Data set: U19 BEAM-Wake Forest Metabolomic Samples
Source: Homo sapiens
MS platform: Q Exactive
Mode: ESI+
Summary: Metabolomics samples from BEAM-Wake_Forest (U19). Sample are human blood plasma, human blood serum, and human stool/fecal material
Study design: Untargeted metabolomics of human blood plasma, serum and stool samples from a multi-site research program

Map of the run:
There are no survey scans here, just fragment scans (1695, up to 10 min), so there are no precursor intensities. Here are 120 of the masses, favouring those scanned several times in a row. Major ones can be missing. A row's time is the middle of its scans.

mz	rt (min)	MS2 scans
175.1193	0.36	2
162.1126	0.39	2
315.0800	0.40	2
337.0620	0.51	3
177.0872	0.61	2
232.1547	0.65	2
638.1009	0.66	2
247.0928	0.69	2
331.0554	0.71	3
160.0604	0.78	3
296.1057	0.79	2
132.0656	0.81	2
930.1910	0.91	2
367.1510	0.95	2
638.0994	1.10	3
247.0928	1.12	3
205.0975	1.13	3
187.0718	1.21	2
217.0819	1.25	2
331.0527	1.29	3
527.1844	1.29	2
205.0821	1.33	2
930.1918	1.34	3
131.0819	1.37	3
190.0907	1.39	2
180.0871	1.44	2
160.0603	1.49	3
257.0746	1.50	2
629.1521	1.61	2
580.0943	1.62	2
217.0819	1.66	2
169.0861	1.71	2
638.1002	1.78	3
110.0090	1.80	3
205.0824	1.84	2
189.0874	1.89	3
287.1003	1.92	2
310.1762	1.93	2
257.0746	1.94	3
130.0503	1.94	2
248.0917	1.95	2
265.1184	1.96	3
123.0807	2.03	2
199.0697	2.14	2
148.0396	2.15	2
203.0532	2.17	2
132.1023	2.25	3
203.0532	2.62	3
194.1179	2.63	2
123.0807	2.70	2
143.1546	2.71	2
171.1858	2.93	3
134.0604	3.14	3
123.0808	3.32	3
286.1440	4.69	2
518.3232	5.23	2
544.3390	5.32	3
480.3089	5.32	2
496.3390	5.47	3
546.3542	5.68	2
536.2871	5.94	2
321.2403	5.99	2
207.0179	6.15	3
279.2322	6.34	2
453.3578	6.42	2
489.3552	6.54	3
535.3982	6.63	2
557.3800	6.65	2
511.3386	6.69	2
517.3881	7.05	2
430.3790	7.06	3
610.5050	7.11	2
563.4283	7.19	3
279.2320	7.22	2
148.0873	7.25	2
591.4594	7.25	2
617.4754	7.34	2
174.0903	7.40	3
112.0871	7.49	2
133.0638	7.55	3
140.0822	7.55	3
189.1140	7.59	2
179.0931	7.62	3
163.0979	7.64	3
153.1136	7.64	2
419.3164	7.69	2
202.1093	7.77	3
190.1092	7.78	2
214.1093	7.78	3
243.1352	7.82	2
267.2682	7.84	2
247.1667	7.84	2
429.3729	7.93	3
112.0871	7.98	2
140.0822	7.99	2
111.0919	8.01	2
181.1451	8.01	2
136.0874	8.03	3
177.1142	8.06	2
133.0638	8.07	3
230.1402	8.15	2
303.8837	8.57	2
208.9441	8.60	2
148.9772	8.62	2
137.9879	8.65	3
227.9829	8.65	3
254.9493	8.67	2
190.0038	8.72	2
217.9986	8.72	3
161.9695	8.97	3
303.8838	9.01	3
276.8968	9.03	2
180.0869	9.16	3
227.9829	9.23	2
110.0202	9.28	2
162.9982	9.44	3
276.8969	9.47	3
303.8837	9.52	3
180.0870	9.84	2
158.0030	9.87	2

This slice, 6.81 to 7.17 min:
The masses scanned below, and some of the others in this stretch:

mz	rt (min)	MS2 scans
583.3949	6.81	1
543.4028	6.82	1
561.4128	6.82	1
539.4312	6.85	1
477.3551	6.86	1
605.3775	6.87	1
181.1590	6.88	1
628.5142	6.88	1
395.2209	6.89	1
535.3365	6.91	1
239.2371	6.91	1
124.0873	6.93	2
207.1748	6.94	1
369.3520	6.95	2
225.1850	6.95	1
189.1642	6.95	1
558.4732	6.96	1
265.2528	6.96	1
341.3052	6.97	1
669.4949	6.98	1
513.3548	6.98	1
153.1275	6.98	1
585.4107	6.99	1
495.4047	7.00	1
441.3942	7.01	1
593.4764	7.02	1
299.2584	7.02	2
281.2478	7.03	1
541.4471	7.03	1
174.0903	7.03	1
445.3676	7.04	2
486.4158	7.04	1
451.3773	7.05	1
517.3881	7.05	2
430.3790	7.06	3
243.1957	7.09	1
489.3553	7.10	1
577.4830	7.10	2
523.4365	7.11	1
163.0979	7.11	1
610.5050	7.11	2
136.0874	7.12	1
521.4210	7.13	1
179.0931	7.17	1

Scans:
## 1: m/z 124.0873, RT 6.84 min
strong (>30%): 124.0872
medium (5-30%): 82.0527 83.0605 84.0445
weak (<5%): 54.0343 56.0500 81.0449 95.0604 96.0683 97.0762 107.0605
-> The ion is C6H10N3+.
Peak formulas, by exact mass: 124.0872 C6H10N3+ precursor; 107.0605 C6H7N2+; 97.0762 C5H9N2+; 95.0604 C5H7N2+; 83.0605 C4H7N2+; 81.0449 C4H5N2+; 56.0500 C3H6N+; 54.0343 C3H4N+

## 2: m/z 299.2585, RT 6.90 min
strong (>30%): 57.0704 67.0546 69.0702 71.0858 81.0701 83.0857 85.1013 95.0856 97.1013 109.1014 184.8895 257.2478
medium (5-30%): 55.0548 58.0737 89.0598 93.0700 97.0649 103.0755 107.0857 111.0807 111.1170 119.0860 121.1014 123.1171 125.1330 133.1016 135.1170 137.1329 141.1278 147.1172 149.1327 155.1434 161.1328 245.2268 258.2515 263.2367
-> The ion is C18H35O3+. Likely class: Fatty Acyls.
Peak formulas, by exact mass: 263.2367 C18H31O+; 257.2478 C16H33O2+; 245.2268 C18H29+; 161.1328 C12H17+; 155.1434 C10H19O+; 149.1327 C11H17+; 147.1172 C11H15+; 141.1278 C9H17O+; 137.1329 C10H17+; 135.1170 C10H15+; 133.1016 C10H13+; 125.1330 C9H17+; 123.1171 C9H15+; 121.1014 C9H13+; 119.0860 C9H11+; 111.1170 C8H15+; 111.0807 C7H11O+; 109.1014 C8H13+; 107.0857 C8H11+; 103.0755 C5H11O2+; 97.1013 C7H13+; 97.0649 C6H9O+; 95.0856 C7H11+; 93.0700 C7H9+; 85.1013 C6H13+; 83.0857 C6H11+; 81.0701 C6H9+; 71.0858 C5H11+; 69.0702 C5H9+; 67.0546 C5H7+; 57.0704 C4H9+; 55.0548 C4H7+

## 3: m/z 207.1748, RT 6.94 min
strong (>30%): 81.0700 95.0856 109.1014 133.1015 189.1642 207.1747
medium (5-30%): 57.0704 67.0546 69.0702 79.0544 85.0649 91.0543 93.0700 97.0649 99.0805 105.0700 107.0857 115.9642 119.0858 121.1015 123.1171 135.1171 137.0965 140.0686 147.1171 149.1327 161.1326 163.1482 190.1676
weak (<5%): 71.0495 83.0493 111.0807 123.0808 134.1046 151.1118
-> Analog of b-Caryophyllene oxide (C=C1CCC2OC2(C)CCC2C1CC2(C)C); mass difference -14.0157, -CH2. Formula C14H22O, [M+H]+. Probably one CH2 fewer (demethylated form or lower homolog); the site is not known. The scaffold is a hypothesis.
Peak formulas, by exact mass: 207.1747 C14H23O+ precursor; 189.1642 C14H21+; 163.1482 C12H19+; 161.1326 C12H17+; 151.1118 C10H15O+; 149.1327 C11H17+; 147.1171 C11H15+; 137.0965 C9H13O+; 135.1171 C10H15+; 133.1015 C10H13+; 123.1171 C9H15+; 123.0808 C8H11O+; 121.1015 C9H13+; 119.0858 C9H11+; 111.0807 C7H11O+; 109.1014 C8H13+; 107.0857 C8H11+; 105.0700 C8H9+; 97.0649 C6H9O+; 95.0856 C7H11+; 93.0700 C7H9+; 91.0543 C7H7+; 85.0649 C5H9O+; 83.0493 C5H7O+; 81.0700 C6H9+; 79.0544 C6H7+; 71.0495 C4H7O+; 69.0702 C5H9+; 67.0546 C5H7+; 57.0704 C4H9+

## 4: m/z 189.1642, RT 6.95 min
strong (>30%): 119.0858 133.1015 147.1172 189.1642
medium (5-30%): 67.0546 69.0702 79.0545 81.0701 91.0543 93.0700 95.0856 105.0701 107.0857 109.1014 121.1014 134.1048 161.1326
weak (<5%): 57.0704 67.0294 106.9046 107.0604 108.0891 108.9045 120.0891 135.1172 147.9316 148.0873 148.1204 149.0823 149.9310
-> Elutes with scan 3, and the two masses fit one molecule, C14H22O, as [M+H]+ there and [M+H-H2O]+ here. So this ion is probably C14H21+.
Peak formulas, by exact mass: 189.1642 C14H21+ precursor; 161.1326 C12H17+; 147.1172 C11H15+; 135.1172 C10H15+; 133.1015 C10H13+; 121.1014 C9H13+; 119.0858 C9H11+; 109.1014 C8H13+; 107.0857 C8H11+; 105.0701 C8H9+; 95.0856 C7H11+; 93.0700 C7H9+; 91.0543 C7H7+; 81.0701 C6H9+; 79.0545 C6H7+; 69.0702 C5H9+; 67.0546 C5H7+; 57.0704 C4H9+

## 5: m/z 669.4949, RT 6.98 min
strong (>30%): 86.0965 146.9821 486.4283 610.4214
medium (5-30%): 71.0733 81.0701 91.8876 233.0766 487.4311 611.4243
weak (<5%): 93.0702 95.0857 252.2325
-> Ion C35H71N2NaO6P+, likely [M+Na]+ of C35H71N2O6P; structure open. Likely class: Sphingolipids.
Peak formulas, by exact mass: 610.4214 C32H62NNaO6P+; 486.4283 C30H57NNaO2+; 252.2325 C16H30NO+; 146.9821 C2H5NaO4P+; 95.0857 C7H11+; 93.0702 C7H9+; 86.0965 C5H12N+; 81.0701 C6H9+

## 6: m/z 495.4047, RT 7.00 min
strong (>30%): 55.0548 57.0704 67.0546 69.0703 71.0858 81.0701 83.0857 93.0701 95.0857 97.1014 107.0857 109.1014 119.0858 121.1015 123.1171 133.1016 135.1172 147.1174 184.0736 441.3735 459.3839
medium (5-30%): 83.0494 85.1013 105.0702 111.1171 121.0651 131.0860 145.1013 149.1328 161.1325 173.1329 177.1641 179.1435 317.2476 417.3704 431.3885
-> Level 4: C30H55O5+.
Peak formulas, by exact mass: 459.3839 C30H51O3+; 441.3735 C30H49O2+; 431.3885 C29H51O2+; 179.1435 C12H19O+; 177.1641 C13H21+; 173.1329 C13H17+; 161.1325 C12H17+; 149.1328 C11H17+; 147.1174 C11H15+; 145.1013 C11H13+; 135.1172 C10H15+; 133.1016 C10H13+; 131.0860 C10H11+; 123.1171 C9H15+; 121.1015 C9H13+; 121.0651 C8H9O+; 119.0858 C9H11+; 111.1171 C8H15+; 109.1014 C8H13+; 107.0857 C8H11+; 105.0702 C8H9+; 97.1014 C7H13+; 95.0857 C7H11+; 93.0701 C7H9+; 85.1013 C6H13+; 83.0857 C6H11+; 83.0494 C5H7O+; 81.0701 C6H9+; 71.0858 C5H11+; 69.0703 C5H9+; 67.0546 C5H7+; 57.0704 C4H9+; 55.0548 C4H7+

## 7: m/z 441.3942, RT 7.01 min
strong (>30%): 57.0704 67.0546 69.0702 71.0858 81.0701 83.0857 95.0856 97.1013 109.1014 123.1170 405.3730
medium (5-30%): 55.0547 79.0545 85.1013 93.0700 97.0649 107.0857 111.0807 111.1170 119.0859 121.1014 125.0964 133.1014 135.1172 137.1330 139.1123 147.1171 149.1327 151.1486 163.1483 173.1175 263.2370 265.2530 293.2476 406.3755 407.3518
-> Ion C27H53O4+, likely [M+H]+ of C27H52O4; structure open. Likely class: Fatty Acyls.
Peak formulas, by exact mass: 407.3518 C26H47O3+; 405.3730 C27H49O2+; 265.2530 C18H33O+; 173.1175 C9H17O3+; 163.1483 C12H19+; 151.1486 C11H19+; 149.1327 C11H17+; 147.1171 C11H15+; 139.1123 C9H15O+; 137.1330 C10H17+; 135.1172 C10H15+; 133.1014 C10H13+; 125.0964 C8H13O+; 123.1170 C9H15+; 121.1014 C9H13+; 119.0859 C9H11+; 111.1170 C8H15+; 111.0807 C7H11O+; 109.1014 C8H13+; 107.0857 C8H11+; 97.1013 C7H13+; 97.0649 C6H9O+; 95.0856 C7H11+; 93.0700 C7H9+; 85.1013 C6H13+; 83.0857 C6H11+; 81.0701 C6H9+; 79.0545 C6H7+; 71.0858 C5H11+; 69.0702 C5H9+; 67.0546 C5H7+; 57.0704 C4H9+; 55.0547 C4H7+

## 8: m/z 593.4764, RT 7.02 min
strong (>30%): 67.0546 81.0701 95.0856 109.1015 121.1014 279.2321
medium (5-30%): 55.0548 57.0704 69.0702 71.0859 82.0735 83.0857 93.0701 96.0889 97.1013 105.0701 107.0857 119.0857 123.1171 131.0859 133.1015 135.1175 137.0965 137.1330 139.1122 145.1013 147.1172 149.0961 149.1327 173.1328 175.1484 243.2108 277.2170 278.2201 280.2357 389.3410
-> The ion is C36H65O6+.
Peak formulas, by exact mass: 389.3410 C26H45O2+; 279.2321 C18H31O2+; 277.2170 C18H29O2+; 243.2108 C18H27+; 175.1484 C13H19+; 173.1328 C13H17+; 149.1327 C11H17+; 149.0961 C10H13O+; 147.1172 C11H15+; 145.1013 C11H13+; 139.1122 C9H15O+; 137.1330 C10H17+; 137.0965 C9H13O+; 135.1175 C10H15+; 133.1015 C10H13+; 131.0859 C10H11+; 123.1171 C9H15+; 121.1014 C9H13+; 119.0857 C9H11+; 109.1015 C8H13+; 107.0857 C8H11+; 105.0701 C8H9+; 97.1013 C7H13+; 95.0856 C7H11+; 93.0701 C7H9+; 83.0857 C6H11+; 81.0701 C6H9+; 71.0859 C5H11+; 69.0702 C5H9+; 67.0546 C5H7+; 57.0704 C4H9+; 55.0548 C4H7+

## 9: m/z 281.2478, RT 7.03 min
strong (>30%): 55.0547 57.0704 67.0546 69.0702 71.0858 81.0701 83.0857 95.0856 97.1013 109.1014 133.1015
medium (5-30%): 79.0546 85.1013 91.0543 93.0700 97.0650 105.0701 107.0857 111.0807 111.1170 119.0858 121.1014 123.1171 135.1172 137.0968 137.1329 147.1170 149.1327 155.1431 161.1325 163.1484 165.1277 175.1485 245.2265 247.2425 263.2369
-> The ion is C18H33O2+. Likely class: Fatty Acyls.
Peak formulas, by exact mass: 263.2369 C18H31O+; 245.2265 C18H29+; 165.1277 C11H17O+; 163.1484 C12H19+; 155.1431 C10H19O+; 149.1327 C11H17+; 147.1170 C11H15+; 137.1329 C10H17+; 137.0968 C9H13O+; 135.1172 C10H15+; 133.1015 C10H13+; 123.1171 C9H15+; 121.1014 C9H13+; 119.0858 C9H11+; 111.1170 C8H15+; 111.0807 C7H11O+; 109.1014 C8H13+; 107.0857 C8H11+; 105.0701 C8H9+; 97.1013 C7H13+; 97.0650 C6H9O+; 95.0856 C7H11+; 93.0700 C7H9+; 91.0543 C7H7+; 85.1013 C6H13+; 83.0857 C6H11+; 81.0701 C6H9+; 79.0546 C6H7+; 71.0858 C5H11+; 69.0702 C5H9+; 67.0546 C5H7+; 57.0704 C4H9+; 55.0547 C4H7+

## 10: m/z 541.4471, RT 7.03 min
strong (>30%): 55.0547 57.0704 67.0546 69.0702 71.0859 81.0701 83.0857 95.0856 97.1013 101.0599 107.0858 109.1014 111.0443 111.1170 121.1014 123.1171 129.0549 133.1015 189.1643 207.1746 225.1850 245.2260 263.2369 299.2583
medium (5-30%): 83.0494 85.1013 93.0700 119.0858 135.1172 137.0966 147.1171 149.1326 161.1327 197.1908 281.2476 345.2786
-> Ion formula probably C32H61O6+. Another ion of the same compound would help confirm this.
Peak formulas, by exact mass: 299.2583 C18H35O3+; 281.2476 C18H33O2+; 263.2369 C18H31O+; 245.2260 C18H29+; 225.1850 C14H25O2+; 207.1746 C14H23O+; 197.1908 C13H25O+; 189.1643 C14H21+; 161.1327 C12H17+; 149.1326 C11H17+; 147.1171 C11H15+; 137.0966 C9H13O+; 135.1172 C10H15+; 133.1015 C10H13+; 129.0549 C6H9O3+; 123.1171 C9H15+; 121.1014 C9H13+; 119.0858 C9H11+; 111.1170 C8H15+; 111.0443 C6H7O2+; 109.1014 C8H13+; 107.0858 C8H11+; 101.0599 C5H9O2+; 97.1013 C7H13+; 95.0856 C7H11+; 93.0700 C7H9+; 85.1013 C6H13+; 83.0857 C6H11+; 83.0494 C5H7O+; 81.0701 C6H9+; 71.0859 C5H11+; 69.0702 C5H9+; 67.0546 C5H7+; 57.0704 C4H9+; 55.0547 C4H7+

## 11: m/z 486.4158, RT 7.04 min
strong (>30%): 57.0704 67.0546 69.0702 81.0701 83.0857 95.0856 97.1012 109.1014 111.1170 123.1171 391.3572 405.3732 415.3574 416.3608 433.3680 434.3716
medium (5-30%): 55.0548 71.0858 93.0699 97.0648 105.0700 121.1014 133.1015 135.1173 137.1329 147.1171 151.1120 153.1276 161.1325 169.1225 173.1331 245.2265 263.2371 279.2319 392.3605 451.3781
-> Ion C28H56NO5+, likely [M+NH4]+ of C28H52O5; structure open. Likely class: Fatty Acyls.
Peak formulas, by exact mass: 451.3781 C28H51O4+; 433.3680 C28H49O3+; 415.3574 C28H47O2+; 405.3732 C27H49O2+; 391.3572 C26H47O2+; 263.2371 C18H31O+; 245.2265 C18H29+; 173.1331 C13H17+; 169.1225 C10H17O2+; 161.1325 C12H17+; 153.1276 C10H17O+; 151.1120 C10H15O+; 147.1171 C11H15+; 137.1329 C10H17+; 135.1173 C10H15+; 133.1015 C10H13+; 123.1171 C9H15+; 121.1014 C9H13+; 111.1170 C8H15+; 109.1014 C8H13+; 105.0700 C8H9+; 97.1012 C7H13+; 97.0648 C6H9O+; 95.0856 C7H11+; 93.0699 C7H9+; 83.0857 C6H11+; 81.0701 C6H9+; 71.0858 C5H11+; 69.0702 C5H9+; 67.0546 C5H7+; 57.0704 C4H9+; 55.0548 C4H7+

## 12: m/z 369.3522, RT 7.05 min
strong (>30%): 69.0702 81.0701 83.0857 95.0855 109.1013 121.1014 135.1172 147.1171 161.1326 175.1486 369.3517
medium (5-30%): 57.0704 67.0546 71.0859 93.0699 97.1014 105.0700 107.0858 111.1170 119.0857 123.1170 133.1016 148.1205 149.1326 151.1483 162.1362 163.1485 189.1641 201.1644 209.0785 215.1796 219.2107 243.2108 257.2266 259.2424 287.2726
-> The ion is C27H45+. Likely class: Steroids and steroid derivatives.
Peak formulas, by exact mass: 369.3517 C27H45+ precursor; 259.2424 C19H31+; 257.2266 C19H29+; 243.2108 C18H27+; 219.2107 C16H27+; 215.1796 C16H23+; 201.1644 C15H21+; 189.1641 C14H21+; 175.1486 C13H19+; 163.1485 C12H19+; 161.1326 C12H17+; 151.1483 C11H19+; 149.1326 C11H17+; 147.1171 C11H15+; 135.1172 C10H15+; 133.1016 C10H13+; 123.1170 C9H15+; 121.1014 C9H13+; 119.0857 C9H11+; 111.1170 C8H15+; 109.1013 C8H13+; 107.0858 C8H11+; 105.0700 C8H9+; 97.1014 C7H13+; 95.0855 C7H11+; 93.0699 C7H9+; 83.0857 C6H11+; 81.0701 C6H9+; 71.0859 C5H11+; 69.0702 C5H9+; 67.0546 C5H7+; 57.0704 C4H9+

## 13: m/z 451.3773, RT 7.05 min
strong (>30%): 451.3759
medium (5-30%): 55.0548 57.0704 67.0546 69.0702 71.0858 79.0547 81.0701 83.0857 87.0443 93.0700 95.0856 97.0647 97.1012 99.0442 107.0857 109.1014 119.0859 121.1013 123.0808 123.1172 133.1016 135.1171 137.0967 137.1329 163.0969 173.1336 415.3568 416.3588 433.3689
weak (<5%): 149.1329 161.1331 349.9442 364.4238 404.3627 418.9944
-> Comes out with scan 11, and the two masses fit one molecule, C28H52O5, as [M+NH4]+ there and [M+H-H2O]+ here. From this scan alone: Neutral losses: 2 H2O to 415.3568. Tentative formulas, best first: C28H51O4+ 0.88. Assuming C28H51O4+: fragments: 433.3689 C28H49O3+, 415.3568 C28H47O2+, 173.1336 C13H17+, 163.0969 C7H15O4+, 161.1331 C12H17+, 149.1329 C11H17+, 137.1329 C10H17+, 137.0967 C9H13O+, 135.1171 C10H15+, 133.1016 C10H13+, 123.1172 C9H15+, 123.0808 C8H11O+, 121.1013 C9H13+, 119.0859 C9H11+, 109.1014 C8H13+, 107.0857 C8H11+, 99.0442 C5H7O2+, 97.1012 C7H13+, 97.0647 C6H9O+, 95.0856 C7H11+, 93.0700 C7H9+, 87.0443 C4H7O2+, 83.0857 C6H11+, 81.0701 C6H9+, 79.0547 C6H7+, 71.0858 C5H11+, 69.0702 C5H9+, 67.0546 C5H7+, 57.0704 C4H9+, 55.0548 C4H7+. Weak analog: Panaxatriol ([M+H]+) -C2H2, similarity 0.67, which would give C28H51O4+.

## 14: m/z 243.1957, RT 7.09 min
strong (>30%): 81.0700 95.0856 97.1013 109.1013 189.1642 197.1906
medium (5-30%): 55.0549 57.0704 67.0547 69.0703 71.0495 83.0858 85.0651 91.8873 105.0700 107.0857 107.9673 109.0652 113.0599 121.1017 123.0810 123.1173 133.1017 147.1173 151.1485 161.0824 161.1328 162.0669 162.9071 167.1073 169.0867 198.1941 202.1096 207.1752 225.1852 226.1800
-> Ion C14H27O3+, likely [M+H]+ of C14H26O3; structure open.
Peak formulas, by exact mass: 225.1852 C14H25O2+; 207.1752 C14H23O+; 197.1906 C13H25O+; 189.1642 C14H21+; 161.1328 C12H17+; 151.1485 C11H19+; 147.1173 C11H15+; 133.1017 C10H13+; 123.1173 C9H15+; 123.0810 C8H11O+; 121.1017 C9H13+; 113.0599 C6H9O2+; 109.1013 C8H13+; 109.0652 C7H9O+; 107.0857 C8H11+; 105.0700 C8H9+; 97.1013 C7H13+; 95.0856 C7H11+; 85.0651 C5H9O+; 83.0858 C6H11+; 81.0700 C6H9+; 71.0495 C4H7O+; 69.0703 C5H9+; 67.0547 C5H7+; 57.0704 C4H9+; 55.0549 C4H7+

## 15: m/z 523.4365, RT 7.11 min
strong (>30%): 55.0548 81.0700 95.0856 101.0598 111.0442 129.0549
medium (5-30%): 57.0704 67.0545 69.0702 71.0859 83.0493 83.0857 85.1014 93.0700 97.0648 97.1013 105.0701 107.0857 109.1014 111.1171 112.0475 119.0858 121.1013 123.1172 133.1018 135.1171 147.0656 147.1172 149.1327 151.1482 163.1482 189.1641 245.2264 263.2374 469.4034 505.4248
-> Formula only (level 4): C32H58O5, [M+H]+.
Peak formulas, by exact mass: 505.4248 C32H57O4+; 469.4034 C32H53O2+; 263.2374 C18H31O+; 245.2264 C18H29+; 189.1641 C14H21+; 163.1482 C12H19+; 151.1482 C11H19+; 149.1327 C11H17+; 147.1172 C11H15+; 147.0656 C6H11O4+; 135.1171 C10H15+; 133.1018 C10H13+; 129.0549 C6H9O3+; 123.1172 C9H15+; 121.1013 C9H13+; 119.0858 C9H11+; 111.1171 C8H15+; 111.0442 C6H7O2+; 109.1014 C8H13+; 107.0857 C8H11+; 105.0701 C8H9+; 101.0598 C5H9O2+; 97.1013 C7H13+; 97.0648 C6H9O+; 95.0856 C7H11+; 93.0700 C7H9+; 85.1014 C6H13+; 83.0857 C6H11+; 83.0493 C5H7O+; 81.0700 C6H9+; 71.0859 C5H11+; 69.0702 C5H9+; 67.0545 C5H7+; 57.0704 C4H9+; 55.0548 C4H7+

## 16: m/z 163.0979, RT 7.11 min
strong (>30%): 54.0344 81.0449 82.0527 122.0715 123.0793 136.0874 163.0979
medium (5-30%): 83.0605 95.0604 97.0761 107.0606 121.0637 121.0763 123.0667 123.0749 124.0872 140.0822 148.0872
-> The ion is C8H11N4+.
Peak formulas, by exact mass: 163.0979 C8H11N4+ precursor; 136.0874 C7H10N3+; 124.0872 C6H10N3+; 123.0793 C6H9N3+•; 123.0667 C5H7N4+; 122.0715 C6H8N3+; 121.0763 C7H9N2+; 121.0637 C6H7N3+•; 107.0606 C6H7N2+; 97.0761 C5H9N2+; 95.0604 C5H7N2+; 83.0605 C4H7N2+; 81.0449 C4H5N2+; 54.0344 C3H4N+

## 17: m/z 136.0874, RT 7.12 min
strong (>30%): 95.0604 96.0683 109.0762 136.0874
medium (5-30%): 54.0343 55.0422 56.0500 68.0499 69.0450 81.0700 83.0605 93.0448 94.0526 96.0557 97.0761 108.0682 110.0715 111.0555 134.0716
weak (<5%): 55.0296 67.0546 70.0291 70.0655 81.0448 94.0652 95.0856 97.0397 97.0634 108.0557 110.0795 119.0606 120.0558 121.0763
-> The ion is C7H10N3+.
Peak formulas, by exact mass: 136.0874 C7H10N3+ precursor; 120.0558 C6H6N3+; 119.0606 C7H7N2+; 110.0715 C5H8N3+; 109.0762 C6H9N2+; 108.0682 C6H8N2+•; 108.0557 C5H6N3+; 97.0761 C5H9N2+; 96.0557 C4H6N3+; 95.0604 C5H7N2+; 94.0652 C6H8N+; 93.0448 C5H5N2+; 83.0605 C4H7N2+; 81.0700 C6H9+; 81.0448 C4H5N2+; 70.0655 C4H8N+; 69.0450 C3H5N2+; 68.0499 C4H6N+; 67.0546 C5H7+; 56.0500 C3H6N+; 55.0296 C2H3N2+; 54.0343 C3H4N+

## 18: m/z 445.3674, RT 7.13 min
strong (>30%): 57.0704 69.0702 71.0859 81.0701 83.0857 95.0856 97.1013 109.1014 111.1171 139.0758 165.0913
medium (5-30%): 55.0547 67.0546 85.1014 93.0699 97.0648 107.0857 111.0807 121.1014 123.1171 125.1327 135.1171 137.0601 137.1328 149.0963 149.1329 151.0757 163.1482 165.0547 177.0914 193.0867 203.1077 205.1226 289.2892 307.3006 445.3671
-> The ion is C29H49O3+.
Possible structures for C29H48O3 [M+H]+ (probability): CC(=CC(=O)c1c(C)c(O)c(C)c(C)c1O)CCCC(C)CCCC(C)CCCC(C)C: 6%; CC(=CCC1=C(C)C(=O)C2(C)OC2(C)C1=O)CCCC(C)CCCC(C)CCCC(C)C: 3%; Cc1c(C)c2c(c(C=O)c1O)CCC(C)(CCCC(C)CCCC(C)CCCC(C)C)O2: 3%; Cc1cc2c(c(C)c1O)C(=O)CC(C)(CCCC(C)CCCC(C)CCCCC(C)C)O2 (in silico): 3%; something else: 85%
Peak formulas, by exact mass: 445.3671 C29H49O3+ precursor; 307.3006 C21H39O+; 289.2892 C21H37+; 205.1226 C13H17O2+; 203.1077 C13H15O2+; 193.0867 C11H13O3+; 177.0914 C11H13O2+; 165.0913 C10H13O2+; 165.0547 C9H9O3+; 163.1482 C12H19+; 151.0757 C9H11O2+; 149.1329 C11H17+; 149.0963 C10H13O+; 139.0758 C8H11O2+; 137.1328 C10H17+; 137.0601 C8H9O2+; 135.1171 C10H15+; 125.1327 C9H17+; 123.1171 C9H15+; 121.1014 C9H13+; 111.1171 C8H15+; 111.0807 C7H11O+; 109.1014 C8H13+; 107.0857 C8H11+; 97.1013 C7H13+; 97.0648 C6H9O+; 95.0856 C7H11+; 93.0699 C7H9+; 85.1014 C6H13+; 83.0857 C6H11+; 81.0701 C6H9+; 71.0859 C5H11+; 69.0702 C5H9+; 67.0546 C5H7+; 57.0704 C4H9+; 55.0547 C4H7+

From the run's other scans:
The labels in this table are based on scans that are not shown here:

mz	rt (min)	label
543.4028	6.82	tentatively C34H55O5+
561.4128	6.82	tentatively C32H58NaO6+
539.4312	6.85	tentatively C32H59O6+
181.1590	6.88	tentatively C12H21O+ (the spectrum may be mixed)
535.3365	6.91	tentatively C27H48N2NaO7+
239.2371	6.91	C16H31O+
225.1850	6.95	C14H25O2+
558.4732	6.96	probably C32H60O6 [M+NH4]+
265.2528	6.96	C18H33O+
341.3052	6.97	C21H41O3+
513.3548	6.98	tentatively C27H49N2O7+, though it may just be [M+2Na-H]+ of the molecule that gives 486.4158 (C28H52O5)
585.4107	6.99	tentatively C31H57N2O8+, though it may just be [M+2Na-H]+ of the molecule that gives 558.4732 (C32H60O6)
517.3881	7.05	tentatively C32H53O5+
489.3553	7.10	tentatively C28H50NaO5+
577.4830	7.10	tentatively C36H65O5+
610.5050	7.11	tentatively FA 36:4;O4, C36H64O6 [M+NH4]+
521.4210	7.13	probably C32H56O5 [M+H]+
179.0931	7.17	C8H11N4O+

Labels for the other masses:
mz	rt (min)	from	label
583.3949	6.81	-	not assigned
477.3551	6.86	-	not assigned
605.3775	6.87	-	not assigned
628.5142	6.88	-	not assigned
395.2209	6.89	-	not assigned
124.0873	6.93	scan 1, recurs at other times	C6H10N3+ (perhaps background, or a peak's tail)
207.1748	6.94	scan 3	probably C14H22O [M+H]+
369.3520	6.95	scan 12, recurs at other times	C27H45+ (perhaps background, or a peak's tail)
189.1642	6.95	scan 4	C14H21+
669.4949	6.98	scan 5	probably C35H71N2O6P [M+Na]+
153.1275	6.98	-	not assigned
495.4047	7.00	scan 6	C30H55O5+
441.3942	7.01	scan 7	probably C27H52O4 [M+H]+
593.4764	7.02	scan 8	C36H65O6+
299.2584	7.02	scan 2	C18H35O3+
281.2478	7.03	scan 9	C18H33O2+
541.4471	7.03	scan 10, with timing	probably [M+H]+ of the molecule that gives 558.4732 (C32H60O6)
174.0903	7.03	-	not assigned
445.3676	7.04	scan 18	C29H49O3+
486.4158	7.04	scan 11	probably C28H52O5 [M+NH4]+
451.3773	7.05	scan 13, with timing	probably [M+H-H2O]+ of the molecule that gives 486.4158 (C28H52O5)
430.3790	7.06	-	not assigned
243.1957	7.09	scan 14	probably C14H26O3 [M+H]+
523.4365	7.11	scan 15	probably C32H58O5 [M+H]+
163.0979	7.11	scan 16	C8H11N4+
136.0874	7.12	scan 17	C7H10N3+

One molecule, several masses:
- At 6.96 min, 2 masses probably come from one molecule, C32H60O6: 558.4732 [M+NH4]+ and 541.4471 [M+H]+.
- At 7.04 min, 2 masses probably come from one molecule, C28H52O5: 486.4158 [M+NH4]+ and 451.3773 [M+H-H2O]+.